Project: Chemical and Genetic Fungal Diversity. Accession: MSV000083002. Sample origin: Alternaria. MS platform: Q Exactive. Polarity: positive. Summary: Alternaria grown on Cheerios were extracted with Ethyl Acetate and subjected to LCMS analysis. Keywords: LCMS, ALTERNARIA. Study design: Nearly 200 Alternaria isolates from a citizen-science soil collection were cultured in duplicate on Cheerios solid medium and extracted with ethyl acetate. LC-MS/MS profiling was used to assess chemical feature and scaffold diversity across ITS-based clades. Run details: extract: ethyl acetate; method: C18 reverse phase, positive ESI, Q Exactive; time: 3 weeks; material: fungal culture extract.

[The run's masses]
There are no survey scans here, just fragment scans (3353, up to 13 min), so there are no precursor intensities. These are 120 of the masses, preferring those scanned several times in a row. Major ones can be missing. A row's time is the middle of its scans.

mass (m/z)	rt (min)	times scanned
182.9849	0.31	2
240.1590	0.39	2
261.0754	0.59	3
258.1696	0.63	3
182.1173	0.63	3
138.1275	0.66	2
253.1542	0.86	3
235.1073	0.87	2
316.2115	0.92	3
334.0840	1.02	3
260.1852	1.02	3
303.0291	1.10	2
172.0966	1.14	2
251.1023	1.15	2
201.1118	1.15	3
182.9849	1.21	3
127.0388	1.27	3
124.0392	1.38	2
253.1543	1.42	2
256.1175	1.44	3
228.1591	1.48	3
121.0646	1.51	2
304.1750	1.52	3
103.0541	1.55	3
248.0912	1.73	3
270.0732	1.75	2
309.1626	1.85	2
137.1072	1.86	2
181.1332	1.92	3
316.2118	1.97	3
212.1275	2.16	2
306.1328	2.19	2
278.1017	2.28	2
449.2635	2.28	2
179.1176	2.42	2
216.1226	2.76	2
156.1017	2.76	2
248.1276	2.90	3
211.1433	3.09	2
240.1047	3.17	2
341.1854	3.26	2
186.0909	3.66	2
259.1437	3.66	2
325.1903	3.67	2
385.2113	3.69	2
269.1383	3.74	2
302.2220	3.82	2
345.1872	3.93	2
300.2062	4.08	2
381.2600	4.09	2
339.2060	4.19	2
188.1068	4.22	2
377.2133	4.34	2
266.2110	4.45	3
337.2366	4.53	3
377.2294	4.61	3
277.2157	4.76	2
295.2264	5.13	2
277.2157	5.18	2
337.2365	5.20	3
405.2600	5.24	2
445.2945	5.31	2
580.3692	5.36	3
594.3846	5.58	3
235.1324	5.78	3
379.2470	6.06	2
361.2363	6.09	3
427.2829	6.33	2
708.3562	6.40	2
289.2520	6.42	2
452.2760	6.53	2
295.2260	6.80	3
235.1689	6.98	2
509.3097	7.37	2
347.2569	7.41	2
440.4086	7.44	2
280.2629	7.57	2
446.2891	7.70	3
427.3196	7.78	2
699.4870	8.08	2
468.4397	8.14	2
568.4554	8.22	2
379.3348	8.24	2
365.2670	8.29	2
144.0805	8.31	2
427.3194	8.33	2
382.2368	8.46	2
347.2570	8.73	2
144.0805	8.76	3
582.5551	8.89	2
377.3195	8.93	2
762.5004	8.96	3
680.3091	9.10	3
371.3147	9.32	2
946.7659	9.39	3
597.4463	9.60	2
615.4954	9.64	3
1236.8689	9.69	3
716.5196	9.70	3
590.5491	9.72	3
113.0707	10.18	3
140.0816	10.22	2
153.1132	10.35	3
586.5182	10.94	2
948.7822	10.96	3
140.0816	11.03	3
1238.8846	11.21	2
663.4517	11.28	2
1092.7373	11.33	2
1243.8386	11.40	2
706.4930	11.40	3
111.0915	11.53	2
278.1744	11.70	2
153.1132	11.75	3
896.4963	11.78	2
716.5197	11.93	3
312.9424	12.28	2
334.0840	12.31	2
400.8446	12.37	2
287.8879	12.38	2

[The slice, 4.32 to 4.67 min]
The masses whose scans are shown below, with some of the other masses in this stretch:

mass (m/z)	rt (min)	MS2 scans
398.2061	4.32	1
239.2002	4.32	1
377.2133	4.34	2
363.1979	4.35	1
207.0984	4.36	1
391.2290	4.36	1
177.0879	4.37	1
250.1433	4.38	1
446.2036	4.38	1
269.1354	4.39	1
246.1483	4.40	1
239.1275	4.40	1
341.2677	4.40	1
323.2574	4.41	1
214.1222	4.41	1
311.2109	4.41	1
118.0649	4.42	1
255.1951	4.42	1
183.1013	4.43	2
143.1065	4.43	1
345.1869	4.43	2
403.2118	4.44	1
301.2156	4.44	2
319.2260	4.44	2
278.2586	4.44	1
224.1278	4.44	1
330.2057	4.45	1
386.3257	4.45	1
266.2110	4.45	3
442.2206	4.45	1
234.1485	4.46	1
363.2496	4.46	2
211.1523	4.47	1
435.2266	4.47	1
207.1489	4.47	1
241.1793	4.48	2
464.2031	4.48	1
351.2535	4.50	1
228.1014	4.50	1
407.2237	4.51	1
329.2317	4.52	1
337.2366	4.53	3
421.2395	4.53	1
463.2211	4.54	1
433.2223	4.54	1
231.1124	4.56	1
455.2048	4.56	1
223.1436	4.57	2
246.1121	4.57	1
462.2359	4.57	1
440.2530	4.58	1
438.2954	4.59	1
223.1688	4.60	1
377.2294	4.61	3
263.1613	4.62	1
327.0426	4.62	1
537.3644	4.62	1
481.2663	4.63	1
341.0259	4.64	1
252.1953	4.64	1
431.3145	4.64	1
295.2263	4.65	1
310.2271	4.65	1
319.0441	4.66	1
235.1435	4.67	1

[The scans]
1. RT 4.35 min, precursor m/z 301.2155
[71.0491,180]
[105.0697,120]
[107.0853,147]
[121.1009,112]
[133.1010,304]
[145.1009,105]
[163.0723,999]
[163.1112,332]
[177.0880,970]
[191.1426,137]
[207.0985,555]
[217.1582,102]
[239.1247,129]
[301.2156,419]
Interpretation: Ion formula C20H29O2+; adduct and structure open. Some main peaks are unassigned, so the spectrum may be mixed.

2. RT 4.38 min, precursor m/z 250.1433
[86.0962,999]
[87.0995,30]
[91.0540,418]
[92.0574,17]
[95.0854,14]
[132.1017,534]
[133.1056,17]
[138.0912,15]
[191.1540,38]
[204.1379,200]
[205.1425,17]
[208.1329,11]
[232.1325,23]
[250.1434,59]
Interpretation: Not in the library, but it fragments like FA 9:4 amide of leucine offset by -14.0157 = -CH2. So [M+H]+ of C14H19NO3. Likely change: one CH2 fewer (demethylated form or lower homolog).
Peak assignments:
m/z 250.1434 C14H20NO3+ precursor
m/z 232.1325 C14H18NO2+ (loss of H2O)
m/z 204.1379 C13H18NO+ (loss of CH2O2)
m/z 132.1017 C6H14NO2+
m/z 91.0540 C7H7+
m/z 86.0962 C5H12N+

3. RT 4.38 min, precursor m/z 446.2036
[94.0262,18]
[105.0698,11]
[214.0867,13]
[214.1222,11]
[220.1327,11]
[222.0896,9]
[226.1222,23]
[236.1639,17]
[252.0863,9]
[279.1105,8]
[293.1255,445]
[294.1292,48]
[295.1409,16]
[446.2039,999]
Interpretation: Candidate ion formulas, none certain: C19H33N3O7P+, score 0.11.

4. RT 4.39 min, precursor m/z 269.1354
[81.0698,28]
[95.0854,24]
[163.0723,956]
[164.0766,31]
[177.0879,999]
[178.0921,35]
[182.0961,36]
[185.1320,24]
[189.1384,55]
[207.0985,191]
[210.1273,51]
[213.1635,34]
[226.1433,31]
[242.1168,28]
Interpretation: Candidate ion formulas, none certain: C12H22NaO5+, score 0.12.

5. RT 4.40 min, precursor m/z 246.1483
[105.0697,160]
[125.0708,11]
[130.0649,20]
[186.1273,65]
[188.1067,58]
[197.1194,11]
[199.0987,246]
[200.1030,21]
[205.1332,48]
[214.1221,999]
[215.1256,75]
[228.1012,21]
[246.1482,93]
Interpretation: Tentative composition C15H20NO2+. This scan alone may not settle the call.
Peak assignments:
m/z 246.1482 C15H20NO2+ precursor
m/z 214.1221 C14H16NO+ (loss of CH4O)
m/z 199.0987 C13H13NO+•
m/z 188.1067 C12H14NO+ (loss of C3H6O)
m/z 186.1273 C13H16N+ (loss of C2H4O2)
m/z 105.0697 C8H9+

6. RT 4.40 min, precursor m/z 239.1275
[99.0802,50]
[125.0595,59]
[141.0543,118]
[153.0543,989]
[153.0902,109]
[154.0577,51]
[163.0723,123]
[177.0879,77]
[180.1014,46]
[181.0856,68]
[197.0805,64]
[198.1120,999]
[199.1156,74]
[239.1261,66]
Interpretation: Tentative composition C13H19O4+.
Peak assignments:
m/z 239.1261 C13H19O4+ precursor
m/z 197.0805 C10H13O4+ (loss of C3H6)
m/z 181.0856 C10H13O3+ (loss of C3H6O)
m/z 153.0902 C9H13O2+ (loss of C4H6O2)
m/z 153.0543 C8H9O3+ (loss of C5H10O)
m/z 141.0543 C7H9O3+ (loss of C6H10O)
m/z 125.0595 C7H9O2+
m/z 99.0802 C6H11O+

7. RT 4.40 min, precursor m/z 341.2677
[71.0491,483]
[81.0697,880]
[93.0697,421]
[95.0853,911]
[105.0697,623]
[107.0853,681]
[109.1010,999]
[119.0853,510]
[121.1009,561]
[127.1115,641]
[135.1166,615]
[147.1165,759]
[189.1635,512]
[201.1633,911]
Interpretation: Ion formula C20H37O4+; adduct and structure open.
Peak assignments:
m/z 147.1165 C11H15+
m/z 135.1166 C10H15+
m/z 127.1115 C8H15O+
m/z 121.1009 C9H13+
m/z 119.0853 C9H11+
m/z 109.1010 C8H13+
m/z 107.0853 C8H11+
m/z 105.0697 C8H9+
m/z 95.0853 C7H11+
m/z 93.0697 C7H9+
m/z 81.0697 C6H9+
m/z 71.0491 C4H7O+

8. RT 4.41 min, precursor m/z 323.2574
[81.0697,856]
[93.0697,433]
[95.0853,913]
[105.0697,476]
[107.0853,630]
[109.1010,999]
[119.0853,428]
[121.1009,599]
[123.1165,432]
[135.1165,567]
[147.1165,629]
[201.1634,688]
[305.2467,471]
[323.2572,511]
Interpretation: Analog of Androstane-3,17-diol (CC12CCC3C(CCC4CC(O)CCC43C)C1CCC2O); mass difference +30.0106, +CH2O. Ion C20H35O3+, neutral C20H34O3. The link is tentative.
Peak assignments:
m/z 323.2572 C20H35O3+ precursor
m/z 305.2467 C20H33O2+ (loss of H2O)
m/z 147.1165 C11H15+
m/z 135.1165 C10H15+
m/z 123.1165 C9H15+
m/z 121.1009 C9H13+
m/z 119.0853 C9H11+
m/z 109.1010 C8H13+
m/z 107.0853 C8H11+
m/z 105.0697 C8H9+
m/z 95.0853 C7H11+
m/z 93.0697 C7H9+
m/z 81.0697 C6H9+

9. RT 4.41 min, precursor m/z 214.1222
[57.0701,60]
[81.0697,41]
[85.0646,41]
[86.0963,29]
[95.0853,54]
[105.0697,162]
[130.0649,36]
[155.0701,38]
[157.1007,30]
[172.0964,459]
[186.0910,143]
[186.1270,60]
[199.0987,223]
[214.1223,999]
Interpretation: Tentative composition C14H16NO+.
Peak assignments:
m/z 214.1223 C14H16NO+ precursor
m/z 199.0987 C13H13NO+•
m/z 186.1270 C13H16N+ (loss of CO)
m/z 186.0910 C12H12NO+ (loss of C2H4)
m/z 157.1007 C12H13+ (loss of C2H3NO)
m/z 130.0649 C9H8N+ (loss of C5H8O)
m/z 105.0697 C8H9+
m/z 95.0853 C7H11+
m/z 85.0646 C5H9O+
m/z 81.0697 C6H9+
m/z 57.0701 C4H9+

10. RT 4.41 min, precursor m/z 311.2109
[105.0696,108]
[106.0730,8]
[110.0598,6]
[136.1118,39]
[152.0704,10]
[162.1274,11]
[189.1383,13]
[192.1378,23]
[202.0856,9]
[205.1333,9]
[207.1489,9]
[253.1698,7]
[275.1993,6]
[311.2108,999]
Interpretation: Ion formula C20H27N2O+; adduct and structure open.
Peak assignments:
m/z 311.2108 C20H27N2O+ precursor
m/z 253.1698 C17H21N2+ (loss of C3H6O)
m/z 207.1489 C12H19N2O+
m/z 205.1333 C12H17N2O+
m/z 192.1378 C12H18NO+
m/z 189.1383 C12H17N2+
m/z 162.1274 C11H16N+
m/z 136.1118 C9H14N+
m/z 110.0598 C6H8NO+
m/z 105.0696 C8H9+

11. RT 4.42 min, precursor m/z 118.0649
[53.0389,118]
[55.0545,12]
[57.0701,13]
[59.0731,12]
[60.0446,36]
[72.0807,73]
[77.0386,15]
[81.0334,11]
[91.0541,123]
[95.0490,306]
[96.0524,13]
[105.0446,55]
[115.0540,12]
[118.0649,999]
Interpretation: Ion formula C8H8N+; adduct and structure open. This scan alone may not settle the call.

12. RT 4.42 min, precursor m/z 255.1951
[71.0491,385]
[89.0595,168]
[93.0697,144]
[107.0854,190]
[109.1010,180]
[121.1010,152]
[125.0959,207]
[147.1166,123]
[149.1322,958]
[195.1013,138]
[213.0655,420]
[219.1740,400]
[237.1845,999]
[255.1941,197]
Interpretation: Ion formula C15H27O3+; adduct and structure open.
Peak assignments:
m/z 255.1941 C15H27O3+ precursor
m/z 237.1845 C15H25O2+ (loss of H2O)
m/z 219.1740 C15H23O+ (loss of 2 H2O)
m/z 149.1322 C11H17+
m/z 125.0959 C8H13O+
m/z 121.1010 C9H13+
m/z 109.1010 C8H13+
m/z 107.0854 C8H11+
m/z 93.0697 C7H9+
m/z 71.0491 C4H7O+

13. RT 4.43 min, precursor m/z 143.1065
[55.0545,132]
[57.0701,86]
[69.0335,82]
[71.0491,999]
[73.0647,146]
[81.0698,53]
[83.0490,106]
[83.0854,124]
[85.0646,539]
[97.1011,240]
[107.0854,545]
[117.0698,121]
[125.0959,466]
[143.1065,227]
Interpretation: Ion formula C8H15O2+; adduct and structure open.
Peak assignments:
m/z 143.1065 C8H15O2+ precursor
m/z 125.0959 C8H13O+ (loss of H2O)
m/z 107.0854 C8H11+ (loss of 2 H2O)
m/z 97.1011 C7H13+ (loss of CH2O2)
m/z 85.0646 C5H9O+ (loss of C3H6O)
m/z 83.0854 C6H11+ (loss of C2H4O2)
m/z 83.0490 C5H7O+ (loss of C3H8O)
m/z 81.0698 C6H9+ (loss of C2H6O2)
m/z 73.0647 C4H9O+ (loss of C4H6O)
m/z 71.0491 C4H7O+ (loss of C4H8O)
m/z 69.0335 C4H5O+ (loss of C4H10O)
m/z 57.0701 C4H9+ (loss of C4H6O2)
m/z 55.0545 C4H7+ (loss of C4H8O2)

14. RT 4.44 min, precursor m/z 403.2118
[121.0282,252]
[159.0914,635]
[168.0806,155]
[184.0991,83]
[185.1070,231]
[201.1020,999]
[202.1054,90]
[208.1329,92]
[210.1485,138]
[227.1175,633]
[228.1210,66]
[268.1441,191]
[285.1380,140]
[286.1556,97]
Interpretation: Candidate ion formulas, none certain: C24H27N4O2+, score 0.34. By mass alone: 159.0914 C10H11N2+. Commonly read as 159.0914 (tryptophan immonium), though other structures fit.

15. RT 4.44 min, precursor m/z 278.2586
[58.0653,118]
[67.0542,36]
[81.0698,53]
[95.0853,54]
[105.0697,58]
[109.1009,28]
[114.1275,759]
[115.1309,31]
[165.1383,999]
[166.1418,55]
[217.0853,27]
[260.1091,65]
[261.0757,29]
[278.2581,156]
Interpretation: Tentative composition C17H32N3+.
Candidates for C17H31N3 [M+H]+, with the chance of each:
N-cycloheptyl-1,4-diazaspiro[5.6]dodec-4-en-5-amine, C1CCCC(NC2=NCCNC23CCCCCC3)CC1, p=0.21
CC1CCCCC12NCCN=C2NC1CCCCCC1, p=0.12
CC1CCC2(CC1)NCCN=C2NC1CCCCCC1, p=0.08
N-cycloheptyl-7,11-diazaspiro[5.6]dodec-11-en-12-amine, C1CCCC(NC2=NCCCNC23CCCCC3)CC1, p=0.04
other, p=0.55
Peak assignments:
m/z 278.2581 C17H32N3+ precursor
m/z 165.1383 C10H17N2+
m/z 114.1275 C7H16N+
m/z 105.0697 C8H9+
m/z 95.0853 C7H11+
m/z 81.0698 C6H9+
m/z 58.0653 C3H8N+

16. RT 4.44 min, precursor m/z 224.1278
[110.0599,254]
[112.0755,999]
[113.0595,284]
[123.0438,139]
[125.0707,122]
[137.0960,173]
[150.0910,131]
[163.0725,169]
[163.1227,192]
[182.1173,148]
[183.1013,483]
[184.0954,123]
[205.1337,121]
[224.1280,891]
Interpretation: Ion formula C12H18NO3+; adduct and structure open.
Peak assignments:
m/z 224.1280 C12H18NO3+ precursor
m/z 183.1013 C10H15O3+ (loss of C2H3N)
m/z 182.1173 C10H16NO2+ (loss of C2H2O)
m/z 150.0910 C9H12NO+ (loss of C3H6O2)
m/z 137.0960 C9H13O+ (loss of C3H5NO2)
m/z 123.0438 C7H7O2+
m/z 113.0595 C6H9O2+
m/z 112.0755 C6H10NO+
m/z 110.0599 C6H8NO+

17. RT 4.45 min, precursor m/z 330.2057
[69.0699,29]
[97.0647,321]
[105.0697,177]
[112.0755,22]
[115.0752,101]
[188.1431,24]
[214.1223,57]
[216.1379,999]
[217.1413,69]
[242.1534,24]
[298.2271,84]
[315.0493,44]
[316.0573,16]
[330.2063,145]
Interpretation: Ion formula C20H28NO3+; adduct and structure open.
Peak assignments:
m/z 330.2063 C20H28NO3+ precursor
m/z 216.1379 C14H18NO+
m/z 214.1223 C14H16NO+
m/z 115.0752 C6H11O2+
m/z 105.0697 C8H9+
m/z 97.0647 C6H9O+

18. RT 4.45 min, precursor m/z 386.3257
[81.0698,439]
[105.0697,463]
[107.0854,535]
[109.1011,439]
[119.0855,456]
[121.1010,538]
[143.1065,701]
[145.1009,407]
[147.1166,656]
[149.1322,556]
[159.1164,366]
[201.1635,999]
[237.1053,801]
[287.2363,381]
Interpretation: By mass alone: 159.1164 C12H15+, 149.1322 C11H17+, 147.1166 C11H15+, 145.1009 C11H13+, 143.1065 C8H15O2+, 121.1010 C9H13+, 119.0855 C9H11+, 109.1011 C8H13+, 107.0854 C8H11+, 105.0697 C8H9+, 81.0698 C6H9+.

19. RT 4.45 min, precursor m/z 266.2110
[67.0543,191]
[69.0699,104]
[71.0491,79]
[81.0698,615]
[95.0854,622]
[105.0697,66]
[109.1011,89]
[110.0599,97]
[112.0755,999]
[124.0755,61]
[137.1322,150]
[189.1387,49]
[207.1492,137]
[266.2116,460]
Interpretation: Ion formula C16H28NO2+; adduct and structure open.
Peak assignments:
m/z 266.2116 C16H28NO2+ precursor
m/z 137.1322 C10H17+
m/z 124.0755 C7H10NO+
m/z 112.0755 C6H10NO+
m/z 110.0599 C6H8NO+
m/z 109.1011 C8H13+
m/z 105.0697 C8H9+
m/z 95.0854 C7H11+
m/z 81.0698 C6H9+
m/z 71.0491 C4H7O+
m/z 69.0699 C5H9+
m/z 67.0543 C5H7+

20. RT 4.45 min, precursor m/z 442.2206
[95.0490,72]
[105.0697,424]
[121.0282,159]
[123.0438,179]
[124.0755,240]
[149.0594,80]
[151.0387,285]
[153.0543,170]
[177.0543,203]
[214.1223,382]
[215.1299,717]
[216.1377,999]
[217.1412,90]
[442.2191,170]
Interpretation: Candidate ion formulas, none certain: C25H32NO6+, score 0.45. By mass alone: 153.0543 C8H9O3+, 124.0755 C7H10NO+, 123.0438 C7H7O2+, 105.0697 C8H9+, 95.0490 C6H7O+.

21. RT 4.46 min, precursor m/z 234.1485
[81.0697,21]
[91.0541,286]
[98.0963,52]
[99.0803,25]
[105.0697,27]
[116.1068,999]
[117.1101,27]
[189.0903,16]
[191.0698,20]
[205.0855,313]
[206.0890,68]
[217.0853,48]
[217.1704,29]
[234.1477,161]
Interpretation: Ion formula C14H20NO2+; adduct and structure open.
Peak assignments:
m/z 234.1477 C14H20NO2+ precursor
m/z 116.1068 C6H14NO+
m/z 98.0963 C6H12N+
m/z 91.0541 C7H7+

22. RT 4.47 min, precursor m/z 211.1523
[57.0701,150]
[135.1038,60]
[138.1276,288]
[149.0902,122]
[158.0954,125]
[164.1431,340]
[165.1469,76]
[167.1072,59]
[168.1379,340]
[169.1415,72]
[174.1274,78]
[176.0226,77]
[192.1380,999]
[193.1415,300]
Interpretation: By mass alone: 57.0701 C4H9+.

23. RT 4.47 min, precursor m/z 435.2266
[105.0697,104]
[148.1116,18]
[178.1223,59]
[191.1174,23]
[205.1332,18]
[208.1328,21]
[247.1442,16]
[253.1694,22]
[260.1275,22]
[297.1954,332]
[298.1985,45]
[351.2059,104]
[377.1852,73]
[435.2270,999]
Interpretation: C26H31N2O4+; most likely C26H30N2O4 as [M+H]+. No structure assigned.
Peak assignments:
m/z 435.2270 C26H31N2O4+ precursor
m/z 377.1852 C23H25N2O3+ (loss of C3H6O)
m/z 351.2059 C22H27N2O2+ (loss of C4H4O2)
m/z 297.1954 C19H25N2O+
m/z 260.1275 C15H18NO3+
m/z 253.1694 C17H21N2+
m/z 247.1442 C14H19N2O2+
m/z 208.1328 C12H18NO2+
m/z 205.1332 C12H17N2O+
m/z 191.1174 C11H15N2O+
m/z 178.1223 C11H16NO+
m/z 148.1116 C10H14N+
m/z 105.0697 C8H9+

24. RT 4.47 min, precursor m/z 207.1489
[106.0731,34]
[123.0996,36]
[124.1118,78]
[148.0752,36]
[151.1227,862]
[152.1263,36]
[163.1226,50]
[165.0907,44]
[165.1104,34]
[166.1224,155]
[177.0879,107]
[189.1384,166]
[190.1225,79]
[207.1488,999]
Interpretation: C12H19N2O+; most likely C12H18N2O as [M+H]+. No structure assigned.
Peak assignments:
m/z 207.1488 C12H19N2O+ precursor
m/z 190.1225 C12H16NO+ (loss of NH3)
m/z 189.1384 C12H17N2+ (loss of H2O)
m/z 166.1224 C10H16NO+ (loss of C2H3N)
m/z 163.1226 C10H15N2+ (loss of C2H4O)
m/z 151.1227 C9H15N2+ (loss of C3H4O)
m/z 148.0752 C9H10NO+ (loss of C3H9N)
m/z 124.1118 C8H14N+ (loss of C4H5NO)

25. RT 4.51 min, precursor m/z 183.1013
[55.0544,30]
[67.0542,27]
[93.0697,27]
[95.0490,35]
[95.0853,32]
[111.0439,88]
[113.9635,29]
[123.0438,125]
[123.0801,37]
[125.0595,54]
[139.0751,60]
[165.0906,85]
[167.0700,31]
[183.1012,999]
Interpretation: Ion formula C10H15O3+; adduct and structure open.
Peak assignments:
m/z 183.1012 C10H15O3+ precursor
m/z 167.0700 C9H11O3+ (loss of CH4)
m/z 165.0906 C10H13O2+ (loss of H2O)
m/z 139.0751 C8H11O2+ (loss of C2H4O)
m/z 125.0595 C7H9O2+ (loss of C3H6O)
m/z 123.0801 C8H11O+ (loss of C2H4O2)
m/z 123.0438 C7H7O2+ (loss of C3H8O)
m/z 111.0439 C6H7O2+ (loss of C4H8O)
m/z 95.0853 C7H11+ (loss of C3H4O3)
m/z 95.0490 C6H7O+ (loss of C4H8O2)
m/z 93.0697 C7H9+ (loss of C3H6O3)
m/z 67.0542 C5H7+
m/z 55.0544 C4H7+

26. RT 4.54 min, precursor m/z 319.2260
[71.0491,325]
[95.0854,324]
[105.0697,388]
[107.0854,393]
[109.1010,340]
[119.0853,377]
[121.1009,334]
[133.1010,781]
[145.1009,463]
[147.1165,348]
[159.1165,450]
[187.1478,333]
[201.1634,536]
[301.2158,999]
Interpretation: Ion formula C20H31O3+; adduct and structure open.
Peak assignments:
m/z 301.2158 C20H29O2+ (loss of H2O)
m/z 201.1634 C15H21+
m/z 187.1478 C14H19+
m/z 159.1165 C12H15+
m/z 147.1165 C11H15+
m/z 145.1009 C11H13+
m/z 133.1010 C10H13+
m/z 121.1009 C9H13+
m/z 119.0853 C9H11+
m/z 109.1010 C8H13+
m/z 107.0854 C8H11+
m/z 105.0697 C8H9+
m/z 95.0854 C7H11+
m/z 71.0491 C4H7O+

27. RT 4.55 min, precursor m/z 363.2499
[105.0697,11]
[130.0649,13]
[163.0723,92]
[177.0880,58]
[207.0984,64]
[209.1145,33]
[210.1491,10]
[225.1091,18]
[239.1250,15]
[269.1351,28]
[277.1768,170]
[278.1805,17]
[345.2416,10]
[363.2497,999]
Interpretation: Tentative composition C20H36NaO4+.
Peak assignments:
m/z 363.2497 C20H36NaO4+ precursor
m/z 277.1768 C15H26NaO3+ (loss of C5H10O)
m/z 239.1250 C11H20NaO4+
m/z 225.1091 C10H18NaO4+
m/z 209.1145 C10H18NaO3+
m/z 207.0984 C10H16NaO3+
m/z 177.0880 C9H14NaO2+
m/z 163.0723 C8H12NaO2+
m/z 105.0697 C8H9+

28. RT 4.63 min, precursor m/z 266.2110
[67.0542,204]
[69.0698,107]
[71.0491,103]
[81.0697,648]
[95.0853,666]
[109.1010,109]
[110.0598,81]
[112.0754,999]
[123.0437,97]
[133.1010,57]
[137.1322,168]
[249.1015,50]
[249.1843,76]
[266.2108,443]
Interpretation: Ion formula C16H28NO2+; adduct and structure open.
Peak assignments:
m/z 266.2108 C16H28NO2+ precursor
m/z 249.1843 C16H25O2+ (loss of NH3)
m/z 137.1322 C10H17+
m/z 133.1010 C10H13+
m/z 123.0437 C7H7O2+
m/z 112.0754 C6H10NO+
m/z 110.0598 C6H8NO+
m/z 109.1010 C8H13+
m/z 95.0853 C7H11+
m/z 81.0697 C6H9+
m/z 71.0491 C4H7O+
m/z 69.0698 C5H9+
m/z 67.0542 C5H7+

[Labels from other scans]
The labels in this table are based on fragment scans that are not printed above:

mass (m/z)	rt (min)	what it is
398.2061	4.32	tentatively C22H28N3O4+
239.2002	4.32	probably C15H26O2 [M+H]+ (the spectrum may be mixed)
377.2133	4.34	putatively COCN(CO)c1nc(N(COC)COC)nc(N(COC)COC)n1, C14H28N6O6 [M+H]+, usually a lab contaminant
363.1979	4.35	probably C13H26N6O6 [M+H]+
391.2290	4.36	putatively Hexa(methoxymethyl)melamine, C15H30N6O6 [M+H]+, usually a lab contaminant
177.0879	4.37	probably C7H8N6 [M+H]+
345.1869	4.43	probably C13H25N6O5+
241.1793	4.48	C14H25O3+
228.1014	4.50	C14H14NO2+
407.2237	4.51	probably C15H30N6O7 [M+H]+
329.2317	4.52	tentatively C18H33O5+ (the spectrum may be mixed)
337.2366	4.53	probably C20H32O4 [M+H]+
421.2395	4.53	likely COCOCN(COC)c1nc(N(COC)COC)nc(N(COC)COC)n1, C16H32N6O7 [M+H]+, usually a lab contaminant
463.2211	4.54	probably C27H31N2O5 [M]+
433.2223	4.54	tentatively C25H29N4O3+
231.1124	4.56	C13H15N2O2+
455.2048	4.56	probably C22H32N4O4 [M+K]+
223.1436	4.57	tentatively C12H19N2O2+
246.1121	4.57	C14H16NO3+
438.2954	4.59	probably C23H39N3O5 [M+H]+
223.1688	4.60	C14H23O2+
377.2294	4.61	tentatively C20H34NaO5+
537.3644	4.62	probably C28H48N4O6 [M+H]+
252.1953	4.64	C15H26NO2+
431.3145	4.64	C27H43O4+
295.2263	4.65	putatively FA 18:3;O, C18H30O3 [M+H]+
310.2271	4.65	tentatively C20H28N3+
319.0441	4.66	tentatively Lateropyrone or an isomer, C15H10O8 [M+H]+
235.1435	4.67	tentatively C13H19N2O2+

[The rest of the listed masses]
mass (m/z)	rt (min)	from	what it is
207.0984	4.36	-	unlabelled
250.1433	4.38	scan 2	probably C14H19NO3 [M+H]+
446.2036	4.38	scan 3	unlabelled
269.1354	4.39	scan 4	unlabelled
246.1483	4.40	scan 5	tentatively C15H20NO2+
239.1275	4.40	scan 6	tentatively C13H19O4+
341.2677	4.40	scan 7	C20H37O4+
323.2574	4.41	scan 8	C20H35O3+
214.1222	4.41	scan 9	tentatively C14H16NO+
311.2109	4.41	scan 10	C20H27N2O+
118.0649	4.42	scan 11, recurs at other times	probably C8H8N+ (perhaps background, or a peak's tail)
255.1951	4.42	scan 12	C15H27O3+
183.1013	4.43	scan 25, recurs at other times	C10H15O3+ (perhaps background, or a peak's tail)
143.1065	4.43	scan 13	C8H15O2+
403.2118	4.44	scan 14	unlabelled
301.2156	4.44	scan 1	probably C20H29O2+ (the spectrum may be mixed)
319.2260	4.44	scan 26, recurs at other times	C20H31O3+ (perhaps background, or a peak's tail)
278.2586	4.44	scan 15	tentatively C17H32N3+
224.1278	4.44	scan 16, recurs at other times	C12H18NO3+ (perhaps background, or a peak's tail)
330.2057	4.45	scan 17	C20H28NO3+
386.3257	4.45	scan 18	unlabelled
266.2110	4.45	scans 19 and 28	C16H28NO2+
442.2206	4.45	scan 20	unlabelled
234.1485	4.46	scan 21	C14H20NO2+
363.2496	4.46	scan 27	tentatively C20H36NaO4+
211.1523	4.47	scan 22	unlabelled
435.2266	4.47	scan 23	probably C26H30N2O4 [M+H]+
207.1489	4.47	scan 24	probably C12H18N2O [M+H]+
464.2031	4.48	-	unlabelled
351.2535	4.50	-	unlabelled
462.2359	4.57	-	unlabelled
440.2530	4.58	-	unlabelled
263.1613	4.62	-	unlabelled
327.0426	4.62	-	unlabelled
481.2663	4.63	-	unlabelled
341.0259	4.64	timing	probably [M+Na]+ of the molecule that gives 319.0441 (tentatively Lateropyrone or an isomer)

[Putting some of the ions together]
- At 4.66 min, 2 masses probably come from one molecule, tentatively Lateropyrone or an isomer (C15H10O8): 319.0441 [M+H]+ and 341.0259 [M+Na]+.